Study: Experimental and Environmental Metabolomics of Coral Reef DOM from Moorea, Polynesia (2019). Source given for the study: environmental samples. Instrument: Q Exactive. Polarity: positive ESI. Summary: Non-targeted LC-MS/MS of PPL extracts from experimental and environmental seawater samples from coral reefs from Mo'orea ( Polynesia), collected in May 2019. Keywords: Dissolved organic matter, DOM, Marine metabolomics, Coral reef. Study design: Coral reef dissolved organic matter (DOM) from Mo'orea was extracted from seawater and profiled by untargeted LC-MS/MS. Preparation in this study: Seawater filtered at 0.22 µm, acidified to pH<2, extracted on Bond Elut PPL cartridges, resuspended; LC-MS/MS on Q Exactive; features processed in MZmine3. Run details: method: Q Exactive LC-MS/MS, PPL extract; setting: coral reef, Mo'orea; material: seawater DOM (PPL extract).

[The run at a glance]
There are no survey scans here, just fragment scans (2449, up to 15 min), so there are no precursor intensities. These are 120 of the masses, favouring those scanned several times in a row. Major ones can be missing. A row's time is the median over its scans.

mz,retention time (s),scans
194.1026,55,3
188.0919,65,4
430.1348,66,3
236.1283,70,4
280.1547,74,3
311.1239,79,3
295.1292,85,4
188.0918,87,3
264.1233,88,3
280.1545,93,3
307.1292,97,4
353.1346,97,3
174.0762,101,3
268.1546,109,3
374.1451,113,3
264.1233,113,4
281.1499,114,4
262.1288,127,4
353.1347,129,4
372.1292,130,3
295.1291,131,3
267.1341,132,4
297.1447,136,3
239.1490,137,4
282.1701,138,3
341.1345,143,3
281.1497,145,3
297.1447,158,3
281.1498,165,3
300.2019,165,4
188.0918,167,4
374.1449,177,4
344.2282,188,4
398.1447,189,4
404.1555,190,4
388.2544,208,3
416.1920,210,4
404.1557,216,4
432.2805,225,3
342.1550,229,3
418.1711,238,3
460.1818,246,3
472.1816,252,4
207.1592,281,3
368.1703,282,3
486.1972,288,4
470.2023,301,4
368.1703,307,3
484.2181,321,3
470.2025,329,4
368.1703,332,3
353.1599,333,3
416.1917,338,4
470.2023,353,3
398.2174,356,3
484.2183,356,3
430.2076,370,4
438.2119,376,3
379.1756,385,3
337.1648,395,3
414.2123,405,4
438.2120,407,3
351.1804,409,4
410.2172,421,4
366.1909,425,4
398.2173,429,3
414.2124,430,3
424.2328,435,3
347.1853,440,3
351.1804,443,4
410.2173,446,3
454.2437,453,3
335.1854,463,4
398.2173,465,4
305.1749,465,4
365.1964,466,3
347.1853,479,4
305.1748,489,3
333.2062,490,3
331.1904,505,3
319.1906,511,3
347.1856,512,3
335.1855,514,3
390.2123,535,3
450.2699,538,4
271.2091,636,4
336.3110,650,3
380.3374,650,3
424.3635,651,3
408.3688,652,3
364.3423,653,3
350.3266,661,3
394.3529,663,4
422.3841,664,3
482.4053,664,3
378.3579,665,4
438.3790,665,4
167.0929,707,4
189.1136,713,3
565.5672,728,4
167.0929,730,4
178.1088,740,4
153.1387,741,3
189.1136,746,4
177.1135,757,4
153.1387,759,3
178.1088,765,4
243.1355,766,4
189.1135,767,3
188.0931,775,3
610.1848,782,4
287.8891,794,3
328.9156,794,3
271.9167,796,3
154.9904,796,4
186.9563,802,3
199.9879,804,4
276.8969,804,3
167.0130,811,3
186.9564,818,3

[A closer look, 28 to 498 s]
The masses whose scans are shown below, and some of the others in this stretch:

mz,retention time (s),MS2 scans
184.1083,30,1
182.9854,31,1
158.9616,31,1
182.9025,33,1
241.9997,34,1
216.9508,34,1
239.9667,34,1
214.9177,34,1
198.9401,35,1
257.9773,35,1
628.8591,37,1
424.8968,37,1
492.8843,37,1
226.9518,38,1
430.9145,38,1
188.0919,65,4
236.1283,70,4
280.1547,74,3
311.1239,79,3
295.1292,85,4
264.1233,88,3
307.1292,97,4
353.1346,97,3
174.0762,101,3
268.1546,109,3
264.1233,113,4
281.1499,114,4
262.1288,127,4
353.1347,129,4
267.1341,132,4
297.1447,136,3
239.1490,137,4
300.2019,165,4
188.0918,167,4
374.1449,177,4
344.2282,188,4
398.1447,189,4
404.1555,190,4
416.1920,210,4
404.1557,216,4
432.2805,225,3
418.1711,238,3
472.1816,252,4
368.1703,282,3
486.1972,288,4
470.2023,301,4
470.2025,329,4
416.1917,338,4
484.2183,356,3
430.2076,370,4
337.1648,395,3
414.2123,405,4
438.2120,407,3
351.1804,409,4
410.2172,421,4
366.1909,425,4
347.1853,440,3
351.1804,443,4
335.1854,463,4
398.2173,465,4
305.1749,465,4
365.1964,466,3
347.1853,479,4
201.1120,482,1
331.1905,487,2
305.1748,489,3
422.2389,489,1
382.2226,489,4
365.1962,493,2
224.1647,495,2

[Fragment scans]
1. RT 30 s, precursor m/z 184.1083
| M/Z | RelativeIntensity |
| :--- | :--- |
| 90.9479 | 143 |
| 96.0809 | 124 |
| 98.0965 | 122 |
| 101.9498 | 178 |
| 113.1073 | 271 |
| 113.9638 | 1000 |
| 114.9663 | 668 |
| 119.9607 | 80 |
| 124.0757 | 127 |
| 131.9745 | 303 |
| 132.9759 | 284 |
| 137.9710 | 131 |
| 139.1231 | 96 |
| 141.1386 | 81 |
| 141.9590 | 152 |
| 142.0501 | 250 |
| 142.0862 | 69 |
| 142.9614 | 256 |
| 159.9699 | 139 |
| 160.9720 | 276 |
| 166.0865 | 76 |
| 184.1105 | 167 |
Best ion formula, uncertain: C8H14N3O2+. A better scan would help confirm this. Much of the strong signal is not assigned to this ion.

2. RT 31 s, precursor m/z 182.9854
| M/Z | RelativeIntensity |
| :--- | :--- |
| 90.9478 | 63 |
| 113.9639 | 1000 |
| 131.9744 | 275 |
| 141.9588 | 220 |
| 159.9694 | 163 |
Likely inorganic or metal-containing ion.

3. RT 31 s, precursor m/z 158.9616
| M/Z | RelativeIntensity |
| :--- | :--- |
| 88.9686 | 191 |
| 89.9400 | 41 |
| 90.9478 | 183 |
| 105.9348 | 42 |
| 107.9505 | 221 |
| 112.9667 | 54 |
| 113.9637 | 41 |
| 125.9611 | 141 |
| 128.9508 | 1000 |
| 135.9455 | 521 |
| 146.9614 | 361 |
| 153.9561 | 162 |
Likely salt cluster ion.

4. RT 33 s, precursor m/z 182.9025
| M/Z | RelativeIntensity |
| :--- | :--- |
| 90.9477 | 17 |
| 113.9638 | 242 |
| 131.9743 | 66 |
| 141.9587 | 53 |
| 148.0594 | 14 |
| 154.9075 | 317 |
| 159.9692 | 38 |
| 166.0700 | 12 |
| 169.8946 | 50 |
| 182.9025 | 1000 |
Likely inorganic or metal-containing ion.

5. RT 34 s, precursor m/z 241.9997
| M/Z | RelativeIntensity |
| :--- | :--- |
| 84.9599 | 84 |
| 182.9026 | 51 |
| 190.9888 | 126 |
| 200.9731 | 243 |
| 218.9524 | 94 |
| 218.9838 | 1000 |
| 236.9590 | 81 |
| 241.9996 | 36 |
Likely inorganic or metal-containing ion.

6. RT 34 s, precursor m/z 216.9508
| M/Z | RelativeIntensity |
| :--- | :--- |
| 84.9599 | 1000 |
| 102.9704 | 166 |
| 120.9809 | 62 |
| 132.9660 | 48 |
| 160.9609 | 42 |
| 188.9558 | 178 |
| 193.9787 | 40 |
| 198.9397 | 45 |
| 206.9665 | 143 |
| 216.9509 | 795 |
Likely inorganic or metal-containing ion.

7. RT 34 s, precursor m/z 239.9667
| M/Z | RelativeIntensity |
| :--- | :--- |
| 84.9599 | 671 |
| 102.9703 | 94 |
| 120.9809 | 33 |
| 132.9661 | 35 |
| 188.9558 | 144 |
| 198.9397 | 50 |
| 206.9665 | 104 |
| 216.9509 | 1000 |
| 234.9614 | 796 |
Likely inorganic or metal-containing ion.

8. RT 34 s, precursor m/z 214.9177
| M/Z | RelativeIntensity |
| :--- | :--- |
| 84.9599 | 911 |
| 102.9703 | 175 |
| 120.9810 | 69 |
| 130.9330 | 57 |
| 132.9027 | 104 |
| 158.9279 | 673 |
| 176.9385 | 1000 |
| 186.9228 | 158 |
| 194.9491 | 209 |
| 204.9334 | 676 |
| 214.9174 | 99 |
Likely inorganic or metal-containing ion.

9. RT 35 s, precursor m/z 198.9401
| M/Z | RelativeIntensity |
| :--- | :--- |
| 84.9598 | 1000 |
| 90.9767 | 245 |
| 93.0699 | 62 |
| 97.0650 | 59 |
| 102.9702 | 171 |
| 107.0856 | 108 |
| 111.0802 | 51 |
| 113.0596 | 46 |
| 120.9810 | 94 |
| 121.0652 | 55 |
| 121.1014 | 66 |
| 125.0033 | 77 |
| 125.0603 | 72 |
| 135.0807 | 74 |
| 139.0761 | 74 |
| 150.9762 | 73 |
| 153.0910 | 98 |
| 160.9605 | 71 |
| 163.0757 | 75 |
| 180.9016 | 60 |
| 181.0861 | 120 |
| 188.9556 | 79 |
Likely calcium adduct ion: CaCH3O9+.

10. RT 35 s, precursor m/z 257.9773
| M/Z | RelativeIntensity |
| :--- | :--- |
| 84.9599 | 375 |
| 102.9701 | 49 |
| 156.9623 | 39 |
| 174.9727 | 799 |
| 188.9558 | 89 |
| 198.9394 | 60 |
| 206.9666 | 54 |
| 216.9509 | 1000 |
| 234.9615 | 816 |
Likely inorganic or metal-containing ion.

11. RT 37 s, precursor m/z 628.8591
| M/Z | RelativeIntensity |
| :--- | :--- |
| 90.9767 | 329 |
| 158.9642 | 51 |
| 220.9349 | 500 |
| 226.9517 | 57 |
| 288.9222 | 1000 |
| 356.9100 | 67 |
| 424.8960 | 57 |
Likely inorganic or metal-containing ion.

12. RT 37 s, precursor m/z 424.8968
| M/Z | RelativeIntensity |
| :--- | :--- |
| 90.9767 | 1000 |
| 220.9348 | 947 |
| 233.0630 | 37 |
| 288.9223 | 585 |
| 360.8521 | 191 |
Likely inorganic or metal-containing ion. A better scan would help confirm this.

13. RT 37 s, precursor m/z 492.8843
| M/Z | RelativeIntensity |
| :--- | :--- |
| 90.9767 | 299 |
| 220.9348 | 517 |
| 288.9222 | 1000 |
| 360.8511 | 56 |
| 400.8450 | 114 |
Likely inorganic or metal-containing ion.

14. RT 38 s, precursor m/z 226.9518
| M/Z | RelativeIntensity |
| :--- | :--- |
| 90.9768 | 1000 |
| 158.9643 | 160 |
Likely salt cluster ion.

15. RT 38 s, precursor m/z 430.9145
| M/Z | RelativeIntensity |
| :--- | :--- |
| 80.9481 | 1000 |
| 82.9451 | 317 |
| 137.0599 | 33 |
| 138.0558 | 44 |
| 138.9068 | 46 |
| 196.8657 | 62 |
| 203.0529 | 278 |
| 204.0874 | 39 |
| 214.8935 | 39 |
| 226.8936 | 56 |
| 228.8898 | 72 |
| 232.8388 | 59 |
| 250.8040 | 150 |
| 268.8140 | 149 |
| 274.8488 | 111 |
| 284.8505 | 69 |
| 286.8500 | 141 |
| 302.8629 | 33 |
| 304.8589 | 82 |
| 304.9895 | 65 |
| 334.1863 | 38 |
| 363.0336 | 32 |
Likely salt cluster ion.

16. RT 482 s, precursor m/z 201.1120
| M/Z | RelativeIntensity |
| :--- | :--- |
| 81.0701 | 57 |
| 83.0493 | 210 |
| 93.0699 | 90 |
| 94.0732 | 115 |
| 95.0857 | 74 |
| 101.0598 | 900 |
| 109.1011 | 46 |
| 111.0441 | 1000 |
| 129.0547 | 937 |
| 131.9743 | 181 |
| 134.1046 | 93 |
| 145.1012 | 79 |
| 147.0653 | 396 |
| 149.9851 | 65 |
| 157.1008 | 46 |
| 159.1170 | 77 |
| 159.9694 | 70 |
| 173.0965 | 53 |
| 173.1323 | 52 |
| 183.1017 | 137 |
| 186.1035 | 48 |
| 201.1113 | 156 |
The ion is C10H17O4+.
Peak assignments:
201.1113: C10H17O4+ (precursor)
183.1017: C10H15O3+ (loss of H2O)
147.0653: C6H11O4+ (loss of C4H6)
129.0547: C6H9O3+ (loss of C4H8O)
111.0441: C6H7O2+ (loss of C4H10O2)
109.1011: C8H13+ (loss of C2H4O4)
101.0598: C5H9O2+
95.0857: C7H11+
93.0699: C7H9+
83.0493: C5H7O+
81.0701: C6H9+

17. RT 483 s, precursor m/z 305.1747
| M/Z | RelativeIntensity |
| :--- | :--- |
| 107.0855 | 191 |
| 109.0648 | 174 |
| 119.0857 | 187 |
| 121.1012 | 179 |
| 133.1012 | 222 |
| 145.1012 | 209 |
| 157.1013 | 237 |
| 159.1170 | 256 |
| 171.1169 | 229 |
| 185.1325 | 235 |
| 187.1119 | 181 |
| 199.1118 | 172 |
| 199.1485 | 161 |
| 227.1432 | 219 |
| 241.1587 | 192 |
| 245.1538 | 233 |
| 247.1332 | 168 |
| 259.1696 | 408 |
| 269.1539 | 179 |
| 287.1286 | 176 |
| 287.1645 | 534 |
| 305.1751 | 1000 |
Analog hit: parthenolide | C=C1C(=O)OC2C1CCC(C)=CCCC1(C)OC21 | [M+H]+ | delta +56.0262 | +C3H4O. That gives C18H24O4 ([M+H]+). The formula is firmer than the structure.
Peak assignments:
305.1751: C18H25O4+ (precursor)
287.1645: C18H23O3+ (loss of H2O)
269.1539: C18H21O2+ (loss of 2 H2O)
259.1696: C17H23O2+ (loss of CH2O2)
247.1332: C15H19O3+ (loss of C3H6O)
245.1538: C16H21O2+ (loss of C2H4O2)
241.1587: C17H21O+ (loss of CH2O2 + H2O)
227.1432: C16H19O+ (loss of C2H6O3)
199.1118: C14H15O+
187.1119: C13H15O+
185.1325: C14H17+
171.1169: C13H15+
159.1170: C12H15+
157.1013: C12H13+
145.1012: C11H13+
133.1012: C10H13+
121.1012: C9H13+
119.0857: C9H11+
109.0648: C7H9O+
107.0855: C8H11+

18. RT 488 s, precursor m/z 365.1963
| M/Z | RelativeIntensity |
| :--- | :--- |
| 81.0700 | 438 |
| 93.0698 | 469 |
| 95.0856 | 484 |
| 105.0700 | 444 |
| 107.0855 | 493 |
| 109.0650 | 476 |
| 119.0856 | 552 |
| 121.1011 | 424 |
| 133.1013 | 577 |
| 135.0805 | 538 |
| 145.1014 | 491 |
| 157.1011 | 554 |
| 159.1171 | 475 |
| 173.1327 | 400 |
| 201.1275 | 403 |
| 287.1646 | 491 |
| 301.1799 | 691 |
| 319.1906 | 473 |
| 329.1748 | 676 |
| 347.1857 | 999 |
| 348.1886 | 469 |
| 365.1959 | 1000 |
The ion is C20H29O6+.
Peak assignments:
365.1959: C20H29O6+ (precursor)
347.1857: C20H27O5+ (loss of H2O)
329.1748: C20H25O4+ (loss of 2 H2O)
319.1906: C19H27O4+ (loss of CH2O2)
301.1799: C19H25O3+ (loss of CH2O2 + H2O)
287.1646: C18H23O3+ (loss of C2H6O3)
201.1275: C14H17O+
173.1327: C13H17+
159.1171: C12H15+
157.1011: C12H13+
145.1014: C11H13+
135.0805: C9H11O+
133.1013: C10H13+
121.1011: C9H13+
119.0856: C9H11+
109.0650: C7H9O+
107.0855: C8H11+
105.0700: C8H9+
95.0856: C7H11+
93.0698: C7H9+
81.0700: C6H9+

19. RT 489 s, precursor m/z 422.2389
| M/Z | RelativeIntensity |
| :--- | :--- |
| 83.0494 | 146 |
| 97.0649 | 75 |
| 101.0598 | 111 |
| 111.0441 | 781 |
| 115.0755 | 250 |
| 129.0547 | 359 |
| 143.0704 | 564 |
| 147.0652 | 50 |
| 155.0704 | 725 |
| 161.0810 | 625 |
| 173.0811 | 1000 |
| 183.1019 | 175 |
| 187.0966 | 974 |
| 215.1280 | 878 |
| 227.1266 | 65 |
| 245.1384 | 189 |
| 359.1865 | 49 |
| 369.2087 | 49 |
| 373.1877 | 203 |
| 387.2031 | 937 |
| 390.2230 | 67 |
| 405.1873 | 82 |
Likely formula C19H32O9 ([M+NH4]+, ion C19H36NO9+).
Peak assignments:
245.1384: C12H21O5+
215.1280: C11H19O4+
187.0966: C9H15O4+
183.1019: C10H15O3+
173.0811: C8H13O4+
161.0810: C7H13O4+
155.0704: C8H11O3+
147.0652: C6H11O4+
143.0704: C7H11O3+
129.0547: C6H9O3+
115.0755: C6H11O2+
111.0441: C6H7O2+
101.0598: C5H9O2+
97.0649: C6H9O+
83.0494: C5H7O+

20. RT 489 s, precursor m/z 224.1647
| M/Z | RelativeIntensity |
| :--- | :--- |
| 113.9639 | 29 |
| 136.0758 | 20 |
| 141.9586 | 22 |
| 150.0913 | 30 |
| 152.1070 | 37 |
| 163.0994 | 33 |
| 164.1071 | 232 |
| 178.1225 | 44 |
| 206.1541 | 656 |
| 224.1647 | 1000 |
The ion is C13H22NO2+.
Peak assignments:
224.1647: C13H22NO2+ (precursor)
206.1541: C13H20NO+ (loss of H2O)
178.1225: C11H16NO+ (loss of C2H6O)
164.1071: C10H14NO+ (loss of C3H8O)
152.1070: C9H14NO+ (loss of C4H8O)
150.0913: C9H12NO+ (loss of C4H10O)

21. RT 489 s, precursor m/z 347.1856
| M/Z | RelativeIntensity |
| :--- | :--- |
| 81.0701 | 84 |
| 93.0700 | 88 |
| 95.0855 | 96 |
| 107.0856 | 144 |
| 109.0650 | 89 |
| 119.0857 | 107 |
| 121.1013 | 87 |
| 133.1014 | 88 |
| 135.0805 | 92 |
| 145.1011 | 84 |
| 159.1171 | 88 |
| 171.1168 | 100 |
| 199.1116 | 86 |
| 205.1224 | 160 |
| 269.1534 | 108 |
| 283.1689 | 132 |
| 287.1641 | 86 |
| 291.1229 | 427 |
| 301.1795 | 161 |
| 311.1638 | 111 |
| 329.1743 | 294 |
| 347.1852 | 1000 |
The ion is C20H27O5+.
Peak assignments:
347.1852: C20H27O5+ (precursor)
329.1743: C20H25O4+ (loss of H2O)
311.1638: C20H23O3+ (loss of 2 H2O)
301.1795: C19H25O3+ (loss of CH2O2)
291.1229: C16H19O5+ (loss of C4H8)
287.1641: C18H23O3+ (loss of C2H4O2)
283.1689: C19H23O2+ (loss of CH2O2 + H2O)
269.1534: C18H21O2+ (loss of C2H6O3)
205.1224: C13H17O2+
199.1116: C14H15O+
171.1168: C13H15+
159.1171: C12H15+
145.1011: C11H13+
135.0805: C9H11O+
133.1014: C10H13+
121.1013: C9H13+
119.0857: C9H11+
109.0650: C7H9O+
107.0856: C8H11+
95.0855: C7H11+
93.0700: C7H9+
81.0701: C6H9+

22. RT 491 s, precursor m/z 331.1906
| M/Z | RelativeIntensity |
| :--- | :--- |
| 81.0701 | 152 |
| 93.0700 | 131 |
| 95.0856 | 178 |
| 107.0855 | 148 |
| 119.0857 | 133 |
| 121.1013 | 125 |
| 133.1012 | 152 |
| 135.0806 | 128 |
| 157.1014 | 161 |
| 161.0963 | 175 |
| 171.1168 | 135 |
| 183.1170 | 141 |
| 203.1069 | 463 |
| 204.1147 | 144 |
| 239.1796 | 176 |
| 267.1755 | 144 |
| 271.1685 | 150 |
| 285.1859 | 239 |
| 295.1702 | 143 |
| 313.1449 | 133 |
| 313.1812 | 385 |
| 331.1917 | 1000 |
The ion is C20H27O4+.
Peak assignments:
331.1917: C20H27O4+ (precursor)
295.1702: C20H23O2+ (loss of 2 H2O)
285.1859: C19H25O2+ (loss of CH2O2)
271.1685: C18H23O2+ (loss of C2H4O2)
267.1755: C19H23O+ (loss of CH2O2 + H2O)
239.1796: C18H23+ (loss of C2H4O4)
204.1147: C13H16O2+•
203.1069: C13H15O2+
183.1170: C14H15+
171.1168: C13H15+
161.0963: C11H13O+
157.1014: C12H13+
135.0806: C9H11O+
133.1012: C10H13+
121.1013: C9H13+
119.0857: C9H11+
107.0855: C8H11+
95.0856: C7H11+
93.0700: C7H9+
81.0701: C6H9+

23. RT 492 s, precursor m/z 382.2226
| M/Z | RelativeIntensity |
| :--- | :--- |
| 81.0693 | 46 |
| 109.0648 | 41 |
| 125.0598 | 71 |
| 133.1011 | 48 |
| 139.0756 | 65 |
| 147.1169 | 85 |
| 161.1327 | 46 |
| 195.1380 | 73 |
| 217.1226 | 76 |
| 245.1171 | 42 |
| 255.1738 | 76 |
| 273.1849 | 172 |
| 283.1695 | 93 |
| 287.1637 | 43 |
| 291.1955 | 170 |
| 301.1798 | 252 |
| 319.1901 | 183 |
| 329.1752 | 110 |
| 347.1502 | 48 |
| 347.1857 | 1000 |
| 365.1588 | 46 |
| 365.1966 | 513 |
Likely formula C20H28O6 ([M+NH4]+, ion C20H32NO6+).
Peak assignments:
365.1966: C20H29O6+ (loss of NH3)
347.1857: C20H27O5+ (loss of H2O + NH3)
329.1752: C20H25O4+ (loss of 2 H2O + NH3)
319.1901: C19H27O4+ (loss of CH5NO2)
301.1798: C19H25O3+
291.1955: C18H27O3+ (loss of C2H5NO3)
287.1637: C18H23O3+
283.1695: C19H23O2+
273.1849: C18H25O2+
255.1738: C18H23O+
217.1226: C14H17O2+
195.1380: C12H19O2+
161.1327: C12H17+
147.1169: C11H15+
139.0756: C8H11O2+
133.1011: C10H13+
125.0598: C7H9O2+
109.0648: C7H9O+
81.0693: C6H9+

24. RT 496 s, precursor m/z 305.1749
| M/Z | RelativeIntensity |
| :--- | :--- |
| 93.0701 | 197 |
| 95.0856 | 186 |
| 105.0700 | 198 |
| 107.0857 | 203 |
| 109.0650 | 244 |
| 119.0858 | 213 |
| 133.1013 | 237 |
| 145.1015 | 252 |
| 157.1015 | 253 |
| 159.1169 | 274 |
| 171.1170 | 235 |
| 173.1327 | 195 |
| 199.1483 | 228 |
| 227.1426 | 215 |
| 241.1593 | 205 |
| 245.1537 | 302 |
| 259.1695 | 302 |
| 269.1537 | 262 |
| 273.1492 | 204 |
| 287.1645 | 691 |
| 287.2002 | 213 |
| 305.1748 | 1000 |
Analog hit: parthenolide | C=C1C(=O)OC2C1CCC(C)=CCCC1(C)OC21 | [M+H]+ | delta +56.0262 | +C3H4O. Likely C18H24O4, observed as [M+H]+. The formula is firmer than the structure.
Peak assignments:
305.1748: C18H25O4+ (precursor)
287.1645: C18H23O3+ (loss of H2O)
269.1537: C18H21O2+ (loss of 2 H2O)
259.1695: C17H23O2+ (loss of CH2O2)
245.1537: C16H21O2+ (loss of C2H4O2)
241.1593: C17H21O+ (loss of CH2O2 + H2O)
227.1426: C16H19O+ (loss of C2H6O3)
171.1170: C13H15+
159.1169: C12H15+
157.1015: C12H13+
145.1015: C11H13+
133.1013: C10H13+
119.0858: C9H11+
109.0650: C7H9O+
107.0857: C8H11+
105.0700: C8H9+
95.0856: C7H11+
93.0701: C7H9+

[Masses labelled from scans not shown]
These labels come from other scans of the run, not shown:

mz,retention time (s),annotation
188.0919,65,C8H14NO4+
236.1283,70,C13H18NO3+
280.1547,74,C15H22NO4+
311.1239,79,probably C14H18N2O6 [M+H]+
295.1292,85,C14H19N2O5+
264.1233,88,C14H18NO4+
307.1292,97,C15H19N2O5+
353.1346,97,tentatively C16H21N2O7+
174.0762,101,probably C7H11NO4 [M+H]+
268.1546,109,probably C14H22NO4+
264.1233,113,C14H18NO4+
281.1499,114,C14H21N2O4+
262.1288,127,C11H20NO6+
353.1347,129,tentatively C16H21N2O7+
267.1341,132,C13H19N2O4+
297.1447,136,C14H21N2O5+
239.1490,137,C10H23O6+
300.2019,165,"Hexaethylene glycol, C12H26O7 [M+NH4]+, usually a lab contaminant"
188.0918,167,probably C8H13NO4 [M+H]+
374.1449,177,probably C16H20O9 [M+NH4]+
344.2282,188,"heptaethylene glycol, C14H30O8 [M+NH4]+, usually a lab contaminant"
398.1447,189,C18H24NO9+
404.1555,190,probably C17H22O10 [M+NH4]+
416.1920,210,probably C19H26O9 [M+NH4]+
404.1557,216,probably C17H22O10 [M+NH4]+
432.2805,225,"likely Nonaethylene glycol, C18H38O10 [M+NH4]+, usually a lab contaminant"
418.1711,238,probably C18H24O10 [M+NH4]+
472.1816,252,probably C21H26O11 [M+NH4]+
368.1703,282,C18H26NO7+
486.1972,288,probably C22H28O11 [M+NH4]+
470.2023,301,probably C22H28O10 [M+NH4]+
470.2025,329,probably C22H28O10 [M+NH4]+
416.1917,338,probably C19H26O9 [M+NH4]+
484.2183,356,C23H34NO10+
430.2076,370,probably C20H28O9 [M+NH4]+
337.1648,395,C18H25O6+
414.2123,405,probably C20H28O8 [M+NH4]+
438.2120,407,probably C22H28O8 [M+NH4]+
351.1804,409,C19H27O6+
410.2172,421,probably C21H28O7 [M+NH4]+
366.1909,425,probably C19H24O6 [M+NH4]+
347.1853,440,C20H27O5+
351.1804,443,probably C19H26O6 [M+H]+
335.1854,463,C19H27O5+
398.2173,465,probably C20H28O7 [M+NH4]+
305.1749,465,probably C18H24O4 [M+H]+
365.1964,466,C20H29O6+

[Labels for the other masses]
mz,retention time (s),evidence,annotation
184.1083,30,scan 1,tentatively C8H14N3O2+ (the spectrum may be mixed)
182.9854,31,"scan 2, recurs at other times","probably an inorganic or metal-containing ion (perhaps background, or a peak's tail)"
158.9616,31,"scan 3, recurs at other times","probably a salt cluster ion (perhaps background, or a peak's tail)"
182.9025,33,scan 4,probably an inorganic or metal-containing ion
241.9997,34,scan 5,probably an inorganic or metal-containing ion
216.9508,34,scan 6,probably an inorganic or metal-containing ion
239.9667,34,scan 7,probably an inorganic or metal-containing ion
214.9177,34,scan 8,probably an inorganic or metal-containing ion
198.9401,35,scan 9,probably a calcium adduct ion
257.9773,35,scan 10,probably an inorganic or metal-containing ion
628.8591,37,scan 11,probably an inorganic or metal-containing ion
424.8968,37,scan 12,probably an inorganic or metal-containing ion
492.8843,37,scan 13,probably an inorganic or metal-containing ion
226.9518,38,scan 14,probably a salt cluster ion
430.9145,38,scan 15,probably a salt cluster ion
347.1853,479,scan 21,C20H27O5+
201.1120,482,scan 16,C10H17O4+
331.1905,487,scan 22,C20H27O4+
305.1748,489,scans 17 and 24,probably C18H24O4 [M+H]+
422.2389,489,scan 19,probably C19H32O9 [M+NH4]+
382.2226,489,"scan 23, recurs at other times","probably C20H28O6 [M+NH4]+ (perhaps background, or a peak's tail)"
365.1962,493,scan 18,C20H29O6+
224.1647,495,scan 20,C13H22NO2+